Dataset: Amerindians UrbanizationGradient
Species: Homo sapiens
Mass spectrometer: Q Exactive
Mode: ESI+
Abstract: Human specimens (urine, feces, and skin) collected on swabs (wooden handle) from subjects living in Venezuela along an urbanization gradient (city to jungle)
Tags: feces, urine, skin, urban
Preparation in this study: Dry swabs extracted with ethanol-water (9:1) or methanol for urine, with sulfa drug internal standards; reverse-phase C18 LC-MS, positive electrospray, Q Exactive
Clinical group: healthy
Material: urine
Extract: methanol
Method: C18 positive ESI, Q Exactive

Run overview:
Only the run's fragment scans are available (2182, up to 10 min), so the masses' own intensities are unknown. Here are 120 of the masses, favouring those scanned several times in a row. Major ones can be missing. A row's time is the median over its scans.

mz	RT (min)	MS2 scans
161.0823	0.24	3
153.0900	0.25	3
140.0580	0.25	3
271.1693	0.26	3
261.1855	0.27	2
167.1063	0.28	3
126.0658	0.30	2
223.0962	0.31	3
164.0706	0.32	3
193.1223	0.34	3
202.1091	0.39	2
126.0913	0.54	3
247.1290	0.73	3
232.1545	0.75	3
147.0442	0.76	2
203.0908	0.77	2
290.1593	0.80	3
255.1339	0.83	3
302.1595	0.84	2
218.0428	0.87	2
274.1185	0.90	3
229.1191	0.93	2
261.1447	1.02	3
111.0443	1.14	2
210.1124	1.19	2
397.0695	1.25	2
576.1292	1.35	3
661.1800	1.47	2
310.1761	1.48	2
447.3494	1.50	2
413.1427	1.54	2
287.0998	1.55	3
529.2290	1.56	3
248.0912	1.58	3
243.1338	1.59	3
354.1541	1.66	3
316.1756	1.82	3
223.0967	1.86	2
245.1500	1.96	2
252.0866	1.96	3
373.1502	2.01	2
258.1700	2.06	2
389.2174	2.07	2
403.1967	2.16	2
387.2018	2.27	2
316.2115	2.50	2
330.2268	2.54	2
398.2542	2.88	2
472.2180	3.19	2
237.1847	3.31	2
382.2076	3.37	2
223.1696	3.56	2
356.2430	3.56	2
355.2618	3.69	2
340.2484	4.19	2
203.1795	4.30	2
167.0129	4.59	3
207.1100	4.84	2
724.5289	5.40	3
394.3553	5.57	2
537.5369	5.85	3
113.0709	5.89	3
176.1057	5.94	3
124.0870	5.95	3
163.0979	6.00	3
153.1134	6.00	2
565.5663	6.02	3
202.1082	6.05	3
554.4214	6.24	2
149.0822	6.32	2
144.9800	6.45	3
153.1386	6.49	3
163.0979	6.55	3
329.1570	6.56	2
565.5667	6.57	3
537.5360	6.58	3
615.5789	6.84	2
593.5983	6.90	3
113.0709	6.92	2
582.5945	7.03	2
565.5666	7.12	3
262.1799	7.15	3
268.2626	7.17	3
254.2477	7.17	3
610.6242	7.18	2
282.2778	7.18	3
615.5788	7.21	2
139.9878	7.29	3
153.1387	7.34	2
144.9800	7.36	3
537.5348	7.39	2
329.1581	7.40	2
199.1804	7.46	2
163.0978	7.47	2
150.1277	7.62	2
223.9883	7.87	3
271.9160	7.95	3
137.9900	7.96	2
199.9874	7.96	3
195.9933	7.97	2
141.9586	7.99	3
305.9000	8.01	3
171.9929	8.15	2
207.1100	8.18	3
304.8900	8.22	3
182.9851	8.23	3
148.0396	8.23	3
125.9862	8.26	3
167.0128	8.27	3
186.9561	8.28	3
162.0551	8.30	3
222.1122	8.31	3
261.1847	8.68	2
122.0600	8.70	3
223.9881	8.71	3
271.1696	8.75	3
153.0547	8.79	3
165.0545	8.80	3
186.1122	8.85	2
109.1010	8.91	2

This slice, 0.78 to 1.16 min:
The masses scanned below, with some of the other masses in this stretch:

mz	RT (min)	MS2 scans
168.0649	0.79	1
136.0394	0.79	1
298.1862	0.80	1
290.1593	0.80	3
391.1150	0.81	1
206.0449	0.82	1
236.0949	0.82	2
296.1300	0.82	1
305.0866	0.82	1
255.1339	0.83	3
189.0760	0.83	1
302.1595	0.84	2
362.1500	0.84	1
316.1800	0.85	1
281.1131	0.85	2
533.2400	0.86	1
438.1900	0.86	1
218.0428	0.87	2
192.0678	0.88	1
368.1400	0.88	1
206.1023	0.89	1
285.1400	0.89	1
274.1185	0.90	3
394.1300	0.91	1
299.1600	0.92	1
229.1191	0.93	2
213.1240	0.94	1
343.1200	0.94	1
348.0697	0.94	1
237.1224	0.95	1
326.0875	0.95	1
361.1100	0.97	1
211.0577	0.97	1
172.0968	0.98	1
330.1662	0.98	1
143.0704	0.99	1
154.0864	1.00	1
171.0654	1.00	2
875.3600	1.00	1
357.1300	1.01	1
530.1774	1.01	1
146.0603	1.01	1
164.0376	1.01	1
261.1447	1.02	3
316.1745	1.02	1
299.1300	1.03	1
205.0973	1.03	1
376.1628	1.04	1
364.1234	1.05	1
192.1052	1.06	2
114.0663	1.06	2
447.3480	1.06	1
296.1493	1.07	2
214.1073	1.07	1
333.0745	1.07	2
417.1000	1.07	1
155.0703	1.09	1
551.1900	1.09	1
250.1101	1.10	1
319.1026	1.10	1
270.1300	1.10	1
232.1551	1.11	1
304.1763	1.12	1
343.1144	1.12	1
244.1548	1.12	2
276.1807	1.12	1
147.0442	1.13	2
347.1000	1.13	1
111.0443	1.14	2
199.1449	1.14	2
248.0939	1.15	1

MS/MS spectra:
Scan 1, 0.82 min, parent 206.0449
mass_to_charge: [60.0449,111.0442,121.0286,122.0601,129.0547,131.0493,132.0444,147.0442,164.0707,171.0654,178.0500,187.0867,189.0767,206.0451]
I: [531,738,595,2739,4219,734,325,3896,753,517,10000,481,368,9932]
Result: Ion C10H8NO4+, likely [M+H]+ of C10H7NO4; structure open.
Possible structures for C10H7NO4 [M+H]+ (probability):
xanthurenic acid, O=C(O)c1cc(O)c2cccc(O)c2n1 21%
(8-hydroxy-4-oxo-1H-quinolin-2-yl) formate, O=COc1cc(=O)c2cccc(O)c2[nH]1 5%
none of these 74%
Peak assignments:
206.0451: C10H8NO4+ (precursor)
178.0500: C9H8NO3+ (CO lost)
147.0442: C9H7O2+ (CHNO2 lost)
131.0493: C9H7O+ (CHNO3 lost)
122.0601: C7H8NO+ (C3O3 lost)
121.0286: C7H5O2+ (C3H3NO2 lost)

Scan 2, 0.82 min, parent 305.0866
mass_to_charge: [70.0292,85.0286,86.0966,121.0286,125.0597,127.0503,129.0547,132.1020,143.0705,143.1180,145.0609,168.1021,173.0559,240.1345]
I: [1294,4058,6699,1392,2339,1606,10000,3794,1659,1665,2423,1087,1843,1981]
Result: Losses from the precursor: C6H8O6 to 129.0547. Low-mass fragments fit 145.0609 C5H9N2O3+, 127.0503 C5H7N2O2+, 86.0966 C5H12N+, 85.0286 C4H5O2+, 70.0292 C3H4NO+.

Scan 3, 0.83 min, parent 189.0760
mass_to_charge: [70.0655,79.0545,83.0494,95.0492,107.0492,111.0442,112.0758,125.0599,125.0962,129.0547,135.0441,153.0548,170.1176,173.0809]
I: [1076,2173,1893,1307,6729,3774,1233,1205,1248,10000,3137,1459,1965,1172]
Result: Level 4: C8H13O5+.
Peak assignments:
153.0548: C8H9O3+ (2 H2O lost)
135.0441: C8H7O2+ (3 H2O lost)
129.0547: C6H9O3+ (C2H4O2 lost)
125.0599: C7H9O2+ (CH2O2 + H2O lost)
111.0442: C6H7O2+ (C2H6O3 lost)
107.0492: C7H7O+
95.0492: C6H7O+ (C2H6O4 lost)
83.0494: C5H7O+
79.0545: C6H7+

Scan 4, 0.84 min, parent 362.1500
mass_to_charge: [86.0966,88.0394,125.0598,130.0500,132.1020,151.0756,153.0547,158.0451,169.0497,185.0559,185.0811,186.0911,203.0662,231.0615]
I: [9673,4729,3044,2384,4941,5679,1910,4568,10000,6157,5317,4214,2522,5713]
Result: Low-mass fragments fit 130.0500 C5H8NO3+, 88.0394 C3H6NO2+, 86.0966 C5H12N+.

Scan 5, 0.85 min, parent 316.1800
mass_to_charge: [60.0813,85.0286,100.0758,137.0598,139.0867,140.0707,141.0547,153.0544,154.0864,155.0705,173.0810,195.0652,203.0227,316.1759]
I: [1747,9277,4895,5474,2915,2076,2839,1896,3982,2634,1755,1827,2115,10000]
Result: Low-mass fragments fit 85.0286 C4H5O2+, 60.0813 C3H10N+.

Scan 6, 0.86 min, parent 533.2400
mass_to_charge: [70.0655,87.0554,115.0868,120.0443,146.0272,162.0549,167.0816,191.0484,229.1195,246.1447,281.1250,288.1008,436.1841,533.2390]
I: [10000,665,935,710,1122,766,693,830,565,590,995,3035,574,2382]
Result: Ion C21H37N6O8S+, likely [M+H]+ of C21H36N6O8S; structure open. Class: Polypeptides.
Peak assignments:
533.2390: C21H37N6O8S+ (precursor)
281.1250: C12H17N4O4+
246.1447: C10H20N3O4+
167.0816: C8H11N2O2+
162.0549: C9H8NO2+
146.0272: C5H8NO2S+
120.0443: C7H6NO+
115.0868: C5H11N2O+
87.0554: C3H7N2O+
70.0655: C4H8N+

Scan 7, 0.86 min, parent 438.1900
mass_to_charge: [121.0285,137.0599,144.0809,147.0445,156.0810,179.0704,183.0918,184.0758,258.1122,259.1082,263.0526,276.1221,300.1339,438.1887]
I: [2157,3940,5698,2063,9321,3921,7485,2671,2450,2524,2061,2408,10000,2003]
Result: Low-mass fragments fit 156.0810 C11H10N+, 144.0809 C10H10N+. Ranked ion formulas (unconfirmed): C17H32N3O8S+ 0.21.

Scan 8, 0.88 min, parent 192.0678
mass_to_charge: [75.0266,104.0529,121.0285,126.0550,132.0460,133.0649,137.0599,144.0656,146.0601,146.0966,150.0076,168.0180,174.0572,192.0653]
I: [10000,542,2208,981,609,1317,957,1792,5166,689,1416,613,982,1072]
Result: Ion formula probably C10H10NO3+.

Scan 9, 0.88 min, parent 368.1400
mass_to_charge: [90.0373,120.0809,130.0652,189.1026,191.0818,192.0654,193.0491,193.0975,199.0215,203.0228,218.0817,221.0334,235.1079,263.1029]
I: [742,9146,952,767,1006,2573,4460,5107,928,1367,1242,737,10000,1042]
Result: Low-mass fragments fit 130.0652 C9H8N+, 120.0809 C8H10N+.

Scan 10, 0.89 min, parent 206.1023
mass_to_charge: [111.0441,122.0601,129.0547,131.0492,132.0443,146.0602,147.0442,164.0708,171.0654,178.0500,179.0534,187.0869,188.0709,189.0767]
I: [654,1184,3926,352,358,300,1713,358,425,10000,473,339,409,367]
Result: Ion C8H16NO5+, likely [M+NH4]+ of C8H12O5; structure open.

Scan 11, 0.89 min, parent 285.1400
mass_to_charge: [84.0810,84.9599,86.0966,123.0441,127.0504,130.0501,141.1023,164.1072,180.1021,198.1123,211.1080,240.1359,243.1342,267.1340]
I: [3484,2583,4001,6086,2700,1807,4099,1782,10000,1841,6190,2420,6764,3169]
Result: Low-mass fragments fit 127.0504 C5H7N2O2+, 86.0966 C5H12N+, 84.0810 C5H10N+.

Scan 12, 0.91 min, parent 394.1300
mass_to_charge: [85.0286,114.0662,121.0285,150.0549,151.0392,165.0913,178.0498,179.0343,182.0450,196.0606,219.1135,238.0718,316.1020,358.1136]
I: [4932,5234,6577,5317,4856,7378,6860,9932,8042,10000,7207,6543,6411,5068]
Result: Low-mass fragments fit 85.0286 C4H5O2+. Ranked ion formulas (unconfirmed): C17H25NNaO6S+ 0.16.

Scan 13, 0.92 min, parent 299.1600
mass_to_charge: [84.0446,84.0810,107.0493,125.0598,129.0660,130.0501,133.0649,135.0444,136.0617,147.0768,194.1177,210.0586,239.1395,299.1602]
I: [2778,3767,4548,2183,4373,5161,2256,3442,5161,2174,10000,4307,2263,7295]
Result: Ion formula probably C14H23N2O5+. A better scan would help confirm this.
Peak assignments:
299.1602: C14H23N2O5+ (precursor)
239.1395: C12H19N2O3+ (C2H4O2 lost)
194.1177: C11H16NO2+
147.0768: C5H11N2O3+
135.0444: C8H7O2+
133.0649: C9H9O+
130.0501: C5H8NO3+
129.0660: C5H9N2O2+
125.0598: C7H9O2+
107.0493: C7H7O+
84.0810: C5H10N+
84.0446: C4H6NO+

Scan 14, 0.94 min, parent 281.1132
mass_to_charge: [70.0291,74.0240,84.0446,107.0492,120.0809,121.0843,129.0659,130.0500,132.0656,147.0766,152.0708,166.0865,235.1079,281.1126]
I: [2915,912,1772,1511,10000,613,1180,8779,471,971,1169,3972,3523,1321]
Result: Ion C13H17N2O5+, likely [M+H]+ of C13H16N2O5; structure open. Class: Carboxylic acids and derivatives.
Possible structures for C13H16N2O5 [M+H]+ (probability):
3-hydroxyphenylacetoylglutamine, NC(=O)CCC(NC(=O)Cc1cccc(O)c1)C(=O)O 10%
NC(=O)CCC(NC(=O)Cc1ccc(O)cc1)C(=O)O (in silico) 6%
none of these 84%
Peak assignments:
281.1126: C13H17N2O5+ (precursor)
235.1079: C12H15N2O3+ (CH2O2 lost)
166.0865: C9H12NO2+
152.0708: C8H10NO2+
147.0766: C5H11N2O3+
132.0656: C5H10NO3+
130.0500: C5H8NO3+
129.0659: C5H9N2O2+
120.0809: C8H10N+
107.0492: C7H7O+
84.0446: C4H6NO+
74.0240: C2H4NO2+
70.0291: C3H4NO+

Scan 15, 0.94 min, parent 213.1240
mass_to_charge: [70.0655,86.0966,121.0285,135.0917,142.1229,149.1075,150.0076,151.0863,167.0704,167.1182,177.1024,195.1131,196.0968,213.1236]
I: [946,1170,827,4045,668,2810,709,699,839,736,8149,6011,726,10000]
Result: Ion C10H17N2O3+, likely [M+H]+ of C10H16N2O3; structure open. A better scan would help confirm this.
Peak assignments:
213.1236: C10H17N2O3+ (precursor)
196.0968: C10H14NO3+ (NH3 lost)
195.1131: C10H15N2O2+ (H2O lost)
177.1024: C10H13N2O+ (2 H2O lost)
167.1182: C9H15N2O+ (CH2O2 lost)
167.0704: C9H11O3+ (CH6N2 lost)
151.0863: C8H11N2O+ (C2H6O2 lost)
149.1075: C9H13N2+ (CH2O2 + H2O lost)
142.1229: C8H16NO+ (C2HNO2 lost)
135.0917: C8H11N2+ (C2H6O3 lost)
121.0285: C7H5O2+
86.0966: C5H12N+
70.0655: C4H8N+

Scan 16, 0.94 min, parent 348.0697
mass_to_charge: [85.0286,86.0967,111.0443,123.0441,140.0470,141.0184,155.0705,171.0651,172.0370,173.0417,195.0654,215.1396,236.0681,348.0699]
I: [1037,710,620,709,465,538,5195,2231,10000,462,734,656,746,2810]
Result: Ion C14H15NNaO8+, likely [M+Na]+ of C14H15NO8; structure open. Class: Organooxygen compounds.
Peak assignments:
348.0699: C14H15NNaO8+ (precursor)
236.0681: C13H11NNaO2+
195.0654: C10H11O4+
172.0370: C8H7NNaO2+
171.0651: C8H11O4+
155.0705: C8H11O3+
141.0184: C6H5O4+
140.0470: C8H7NNa+
123.0441: C7H7O2+
111.0443: C6H7O2+
85.0286: C4H5O2+

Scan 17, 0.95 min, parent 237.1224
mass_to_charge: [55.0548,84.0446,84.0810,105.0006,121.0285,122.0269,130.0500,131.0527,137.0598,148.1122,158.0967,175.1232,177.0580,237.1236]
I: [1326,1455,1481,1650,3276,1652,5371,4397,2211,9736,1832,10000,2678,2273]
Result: Ion C12H17N2O3+, likely [M+H]+ of C12H16N2O3; structure open.
Peak assignments:
237.1236: C12H17N2O3+ (precursor)
175.1232: C11H15N2+ (CH2O3 lost)
158.0967: C11H12N+ (CH5NO3 lost)
148.1122: C10H14N+ (C2H3NO3 lost)
137.0598: C8H9O2+
130.0500: C5H8NO3+
121.0285: C7H5O2+
84.0810: C5H10N+
84.0446: C4H6NO+
55.0548: C4H7+

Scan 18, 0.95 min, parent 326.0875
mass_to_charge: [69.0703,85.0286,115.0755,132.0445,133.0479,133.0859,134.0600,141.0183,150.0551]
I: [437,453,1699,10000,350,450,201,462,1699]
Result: Elutes with scan 16, and the two masses fit one molecule, C14H15NO8, as [M+Na]+ there and [M+H]+ here. That would make the ion C14H16NO8+.
Peak assignments:
150.0551: C8H8NO2+
141.0183: C6H5O4+
132.0445: C8H6NO+
115.0755: C6H11O2+
85.0286: C4H5O2+
69.0703: C5H9+

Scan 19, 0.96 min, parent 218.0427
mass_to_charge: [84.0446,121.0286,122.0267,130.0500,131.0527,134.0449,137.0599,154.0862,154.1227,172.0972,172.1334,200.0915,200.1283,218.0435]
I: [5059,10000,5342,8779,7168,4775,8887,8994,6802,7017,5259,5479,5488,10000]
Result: Ion formula C9H9NNaO4+; adduct and structure open. This ion alone may not settle the call. Some main peaks are unassigned, so the spectrum may be mixed.

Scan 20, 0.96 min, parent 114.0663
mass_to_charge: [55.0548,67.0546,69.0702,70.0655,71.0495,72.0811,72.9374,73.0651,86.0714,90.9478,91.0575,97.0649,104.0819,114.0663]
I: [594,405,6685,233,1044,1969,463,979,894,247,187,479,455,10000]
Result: Ion formula probably C4H8N3O+. This spectrum alone may not be enough to confirm it.

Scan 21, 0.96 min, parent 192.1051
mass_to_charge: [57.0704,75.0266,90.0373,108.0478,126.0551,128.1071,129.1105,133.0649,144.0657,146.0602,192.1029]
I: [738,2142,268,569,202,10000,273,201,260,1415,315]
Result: Ion C8H18NO2S+, likely [M+H]+ of C8H17NO2S; structure open.
Peak assignments:
128.1071: C7H14NO+ (CH4OS lost)
108.0478: C3H10NOS+ (C5H8O lost)
75.0266: C3H7S+
57.0704: C4H9+

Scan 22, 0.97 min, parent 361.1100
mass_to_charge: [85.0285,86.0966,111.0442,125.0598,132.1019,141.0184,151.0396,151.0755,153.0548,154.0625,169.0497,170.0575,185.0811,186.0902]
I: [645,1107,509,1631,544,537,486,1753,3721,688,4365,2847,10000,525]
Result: Low-mass fragments fit 86.0966 C5H12N+, 85.0285 C4H5O2+.

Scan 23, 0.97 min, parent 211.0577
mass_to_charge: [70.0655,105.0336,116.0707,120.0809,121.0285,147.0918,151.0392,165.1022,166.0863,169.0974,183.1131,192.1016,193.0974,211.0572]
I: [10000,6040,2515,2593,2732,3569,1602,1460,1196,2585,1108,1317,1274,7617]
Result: Appears at about the same time as scan 10, and the two masses fit one molecule, C8H12O5, as [M+NH4]+ there and [M+Na]+ here. From this scan alone: Unknown.

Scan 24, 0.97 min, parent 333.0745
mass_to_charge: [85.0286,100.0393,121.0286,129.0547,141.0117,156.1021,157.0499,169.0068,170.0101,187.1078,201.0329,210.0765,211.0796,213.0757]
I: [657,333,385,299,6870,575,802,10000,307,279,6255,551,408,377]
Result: Likely COC(=O)Cc1cn(C2OC(CO)C(O)C2O)c(=S)[nH]c1=O (C12H16N2O7S, [M+H]+). Class: Pyrimidine nucleosides.
Possible structures (probability):
COC(=O)Cc1cn(C2OC(CO)C(O)C2O)c(=S)[nH]c1=O as [M+H]+ 74%
COC(=O)CSc1[nH]c(=O)cc[n+]1C1OC(CO)C(O)C1O as [M+H]+ 4%
none of these 22%
Peak assignments:
211.0796: C11H15O2S+
210.0765: C10H12NO4+
201.0329: C7H9N2O3S+ (piece *n1cc(CC(=O)OC)c(=O)[nH]c1=S)
169.0068: C6H5N2O2S+
157.0499: C7H9O4+
156.1021: C8H14NO2+
141.0117: C5H5N2OS+
85.0286: C4H5O2+

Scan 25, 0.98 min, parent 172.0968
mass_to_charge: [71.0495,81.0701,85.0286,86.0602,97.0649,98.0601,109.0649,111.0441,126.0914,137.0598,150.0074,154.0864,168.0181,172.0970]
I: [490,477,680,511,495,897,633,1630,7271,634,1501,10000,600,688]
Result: Ion formula C8H14NO3+; adduct and structure open.
Peak assignments:
172.0970: C8H14NO3+ (precursor)
154.0864: C8H12NO2+ (H2O lost)
137.0598: C8H9O2+ (H2O + NH3 lost)
126.0914: C7H12NO+ (CH2O2 lost)
111.0441: C6H7O2+ (C2H7NO lost)
109.0649: C7H9O+ (CH5NO2 lost)
98.0601: C5H8NO+ (C3H6O2 lost)
97.0649: C6H9O+ (C2H5NO2 lost)
86.0602: C4H8NO+ (C4H6O2 lost)
85.0286: C4H5O2+ (C4H9NO lost)
81.0701: C6H9+ (C2H5NO3 lost)
71.0495: C4H7O+

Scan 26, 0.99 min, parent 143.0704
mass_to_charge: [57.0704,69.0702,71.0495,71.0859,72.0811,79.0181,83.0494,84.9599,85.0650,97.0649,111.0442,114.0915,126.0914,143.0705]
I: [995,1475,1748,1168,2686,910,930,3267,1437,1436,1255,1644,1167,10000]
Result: Losses from the precursor: CH4O to 111.0442, CH2O2 to 97.0649, C2H2O3 to 69.0702, C3H2O3 to 57.0704. Low-mass fragments fit 83.0494 C5H7O+, 71.0859 C5H11+, 71.0495 C4H7O+, 69.0702 C5H9+, 57.0704 C4H9+.

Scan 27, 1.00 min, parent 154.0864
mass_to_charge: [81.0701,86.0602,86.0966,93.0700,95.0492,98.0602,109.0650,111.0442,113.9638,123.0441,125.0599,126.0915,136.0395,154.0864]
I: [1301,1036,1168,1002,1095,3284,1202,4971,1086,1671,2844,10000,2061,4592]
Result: Ion formula C8H12NO2+; adduct and structure open.
Peak assignments:
154.0864: C8H12NO2+ (precursor)
126.0915: C7H12NO+ (CO lost)
125.0599: C7H9O2+ (CH3N lost)
123.0441: C7H7O2+ (CH5N lost)
111.0442: C6H7O2+ (C2H5N lost)
109.0650: C7H9O+ (CH3NO lost)
98.0602: C5H8NO+ (C3H4O lost)
95.0492: C6H7O+ (C2H5NO lost)
93.0700: C7H9+ (CH3NO2 lost)
86.0602: C4H8NO+ (C4H4O lost)
81.0701: C6H9+ (C2H3NO2 lost)

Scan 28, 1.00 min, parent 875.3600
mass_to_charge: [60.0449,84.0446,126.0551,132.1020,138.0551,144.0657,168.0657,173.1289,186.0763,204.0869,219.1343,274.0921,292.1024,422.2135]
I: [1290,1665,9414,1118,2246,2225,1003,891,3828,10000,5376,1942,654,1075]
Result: Ion formula probably C34H59N4O22+.
Peak assignments:
292.1024: C11H18NO8+
274.0921: C11H16NO7+
219.1343: C9H19N2O4+
204.0869: C8H14NO5+
186.0763: C8H12NO4+
173.1289: C8H17N2O2+
168.0657: C8H10NO3+
144.0657: C6H10NO3+
138.0551: C7H8NO2+
132.1020: C6H14NO2+
126.0551: C6H8NO2+
84.0446: C4H6NO+
60.0449: C2H6NO+

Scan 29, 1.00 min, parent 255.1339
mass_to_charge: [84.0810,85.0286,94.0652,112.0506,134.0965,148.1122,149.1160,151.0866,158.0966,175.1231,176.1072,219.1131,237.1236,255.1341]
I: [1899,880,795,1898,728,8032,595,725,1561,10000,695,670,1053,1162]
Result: Tentatively pyrraline, NC(CCCCn1c(C=O)ccc1CO)C(=O)O (C12H18N2O4, [M+H]+).
Possible structures for C12H18N2O4 [M+H]+ (probability):
pyrraline, NC(CCCCn1c(C=O)ccc1CO)C(=O)O 68%
NC(CCCCc1cc(CO)[nH]c1C=O)C(=O)O 4%
none of these 28%
Peak assignments:
255.1341: C12H19N2O4+ (precursor)
237.1236: C12H17N2O3+ (H2O lost)
219.1131: C12H15N2O2+ (2 H2O lost)
176.1072: C11H14NO+ (CH5NO3 lost)
175.1231: C11H15N2+ (CH4O4 lost)
158.0966: C11H12N+
151.0866: C8H11N2O+
148.1122: C10H14N+
134.0965: C9H12N+
94.0652: C6H8N+
85.0286: C4H5O2+
84.0810: C5H10N+

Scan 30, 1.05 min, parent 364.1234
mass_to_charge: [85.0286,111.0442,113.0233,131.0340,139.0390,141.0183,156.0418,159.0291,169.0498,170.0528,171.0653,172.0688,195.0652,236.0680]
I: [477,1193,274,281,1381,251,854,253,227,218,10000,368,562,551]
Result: Ion C14H22NO10+, likely [M+NH4]+ of C14H18O10; structure open. Class: Organooxygen compounds.
Peak assignments:
195.0652: C10H11O4+
171.0653: C8H11O4+
139.0390: C7H7O3+
111.0442: C6H7O2+
85.0286: C4H5O2+

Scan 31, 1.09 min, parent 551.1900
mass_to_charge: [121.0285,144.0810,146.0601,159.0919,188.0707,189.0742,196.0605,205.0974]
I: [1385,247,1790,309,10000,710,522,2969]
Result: Ranked ion formulas (unconfirmed): C22H35N2O12S+ 0.13.

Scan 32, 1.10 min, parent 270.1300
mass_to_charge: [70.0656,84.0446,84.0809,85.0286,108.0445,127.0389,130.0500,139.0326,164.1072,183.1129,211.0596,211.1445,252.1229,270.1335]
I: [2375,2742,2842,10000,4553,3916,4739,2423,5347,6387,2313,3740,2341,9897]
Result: Low-mass fragments fit 130.0500 C5H8NO3+, 85.0286 C4H5O2+, 84.0809 C5H10N+, 84.0446 C4H6NO+, 70.0656 C4H8N+.

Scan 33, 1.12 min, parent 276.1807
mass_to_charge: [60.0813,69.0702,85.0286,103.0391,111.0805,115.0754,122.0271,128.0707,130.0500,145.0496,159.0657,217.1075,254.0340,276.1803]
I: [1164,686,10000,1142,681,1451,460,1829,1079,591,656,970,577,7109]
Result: acylcarnitine; CAR 6:0;O; C13H25NO5; [M+H]+. The places of the oxygens and of any double bond are not determined.
Peak assignments:
276.1803: C13H26NO5+ (precursor)
217.1075: C10H17O5+ (C3H9N lost)
159.0657: C7H11O4+
145.0496: C6H9O4+
130.0500: C5H8NO3+
128.0707: C6H10NO2+
115.0754: C6H11O2+
111.0805: C7H11O+
103.0391: C4H7O3+
85.0286: C4H5O2+
69.0702: C5H9+
60.0813: C3H10N+

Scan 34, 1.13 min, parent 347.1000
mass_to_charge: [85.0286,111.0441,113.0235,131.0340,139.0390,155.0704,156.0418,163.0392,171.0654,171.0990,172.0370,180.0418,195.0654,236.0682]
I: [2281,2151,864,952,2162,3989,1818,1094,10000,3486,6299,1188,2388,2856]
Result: Low-mass fragments fit 113.0235 C5H5O3+, 85.0286 C4H5O2+. Ranked ion formulas (unconfirmed): C13H20N2O7P+ 0.31.

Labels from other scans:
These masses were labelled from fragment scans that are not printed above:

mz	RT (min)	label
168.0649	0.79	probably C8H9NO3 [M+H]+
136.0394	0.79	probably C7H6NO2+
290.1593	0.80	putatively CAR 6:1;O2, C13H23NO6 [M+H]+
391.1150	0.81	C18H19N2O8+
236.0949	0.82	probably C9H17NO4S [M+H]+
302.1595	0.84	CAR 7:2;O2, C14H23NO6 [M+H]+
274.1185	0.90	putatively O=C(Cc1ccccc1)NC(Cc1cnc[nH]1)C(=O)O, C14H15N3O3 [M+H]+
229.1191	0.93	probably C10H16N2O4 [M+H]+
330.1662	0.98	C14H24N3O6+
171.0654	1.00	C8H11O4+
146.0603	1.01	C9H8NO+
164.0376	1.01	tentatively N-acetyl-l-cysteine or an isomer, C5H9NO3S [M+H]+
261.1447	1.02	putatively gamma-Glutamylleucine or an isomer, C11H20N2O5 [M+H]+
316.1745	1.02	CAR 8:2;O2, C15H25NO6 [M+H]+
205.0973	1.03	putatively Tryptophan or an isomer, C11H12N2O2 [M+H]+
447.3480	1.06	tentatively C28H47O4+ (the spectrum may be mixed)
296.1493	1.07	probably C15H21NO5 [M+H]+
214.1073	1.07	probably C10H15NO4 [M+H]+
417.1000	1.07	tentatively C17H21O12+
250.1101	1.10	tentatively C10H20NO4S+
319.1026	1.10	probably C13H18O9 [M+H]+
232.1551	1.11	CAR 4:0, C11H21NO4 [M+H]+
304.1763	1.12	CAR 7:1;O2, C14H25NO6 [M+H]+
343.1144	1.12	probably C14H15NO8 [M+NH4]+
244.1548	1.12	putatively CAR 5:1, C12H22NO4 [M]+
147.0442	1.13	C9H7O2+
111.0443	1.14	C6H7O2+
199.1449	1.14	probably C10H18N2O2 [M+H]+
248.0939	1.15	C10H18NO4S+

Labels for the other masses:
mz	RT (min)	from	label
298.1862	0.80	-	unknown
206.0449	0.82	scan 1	probably C10H7NO4 [M+H]+
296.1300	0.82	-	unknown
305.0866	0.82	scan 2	unknown
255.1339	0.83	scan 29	tentatively pyrraline, C12H18N2O4 [M+H]+
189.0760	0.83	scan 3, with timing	probably [M+H]+ of the molecule that gives 206.1023 (C8H12O5)
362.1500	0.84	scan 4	unknown
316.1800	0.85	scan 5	unknown
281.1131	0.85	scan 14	probably C13H16N2O5 [M+H]+
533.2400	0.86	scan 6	probably C21H36N6O8S [M+H]+
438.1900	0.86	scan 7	unknown
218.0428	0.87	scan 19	probably C9H9NNaO4+ (the spectrum may be mixed)
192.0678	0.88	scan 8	tentatively C10H10NO3+
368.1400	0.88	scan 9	unknown
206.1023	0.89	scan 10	probably C8H12O5 [M+NH4]+
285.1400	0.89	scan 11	unknown
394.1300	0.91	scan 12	unknown
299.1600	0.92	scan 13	tentatively C14H23N2O5+
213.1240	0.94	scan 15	probably C10H16N2O3 [M+H]+
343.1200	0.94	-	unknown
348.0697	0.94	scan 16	probably C14H15NO8 [M+Na]+
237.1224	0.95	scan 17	probably C12H16N2O3 [M+H]+
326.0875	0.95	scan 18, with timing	probably [M+H]+ of the molecule that gives 348.0697 (C14H15NO8)
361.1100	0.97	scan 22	unknown
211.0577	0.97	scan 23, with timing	probably [M+Na]+ of the molecule that gives 206.1023 (C8H12O5)
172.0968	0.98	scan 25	C8H14NO3+
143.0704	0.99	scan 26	unknown
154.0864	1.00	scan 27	C8H12NO2+
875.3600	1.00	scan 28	tentatively C34H59N4O22+
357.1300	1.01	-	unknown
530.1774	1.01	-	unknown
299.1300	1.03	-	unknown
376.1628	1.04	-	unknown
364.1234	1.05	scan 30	probably C14H18O10 [M+NH4]+
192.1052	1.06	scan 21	probably C8H17NO2S [M+H]+
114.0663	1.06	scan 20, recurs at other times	tentatively C4H8N3O+ (perhaps background, or a peak's tail)
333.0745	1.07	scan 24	likely COC(=O)Cc1cn(C2OC(CO)C(O)C2O)c(=S)[nH]c1=O, C12H16N2O7S [M+H]+
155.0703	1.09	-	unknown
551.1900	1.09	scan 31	unknown
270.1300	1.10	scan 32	unknown
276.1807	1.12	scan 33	CAR 6:0;O, C13H25NO5 [M+H]+
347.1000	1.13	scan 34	unknown

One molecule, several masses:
- At 0.89 min, 3 masses probably come from one molecule, C8H12O5: 206.1023 [M+NH4]+, 189.0760 [M+H]+ and 211.0577 [M+Na]+.
- At 0.94 min, 2 masses probably come from one molecule, C14H15NO8: 348.0697 [M+Na]+ and 326.0875 [M+H]+.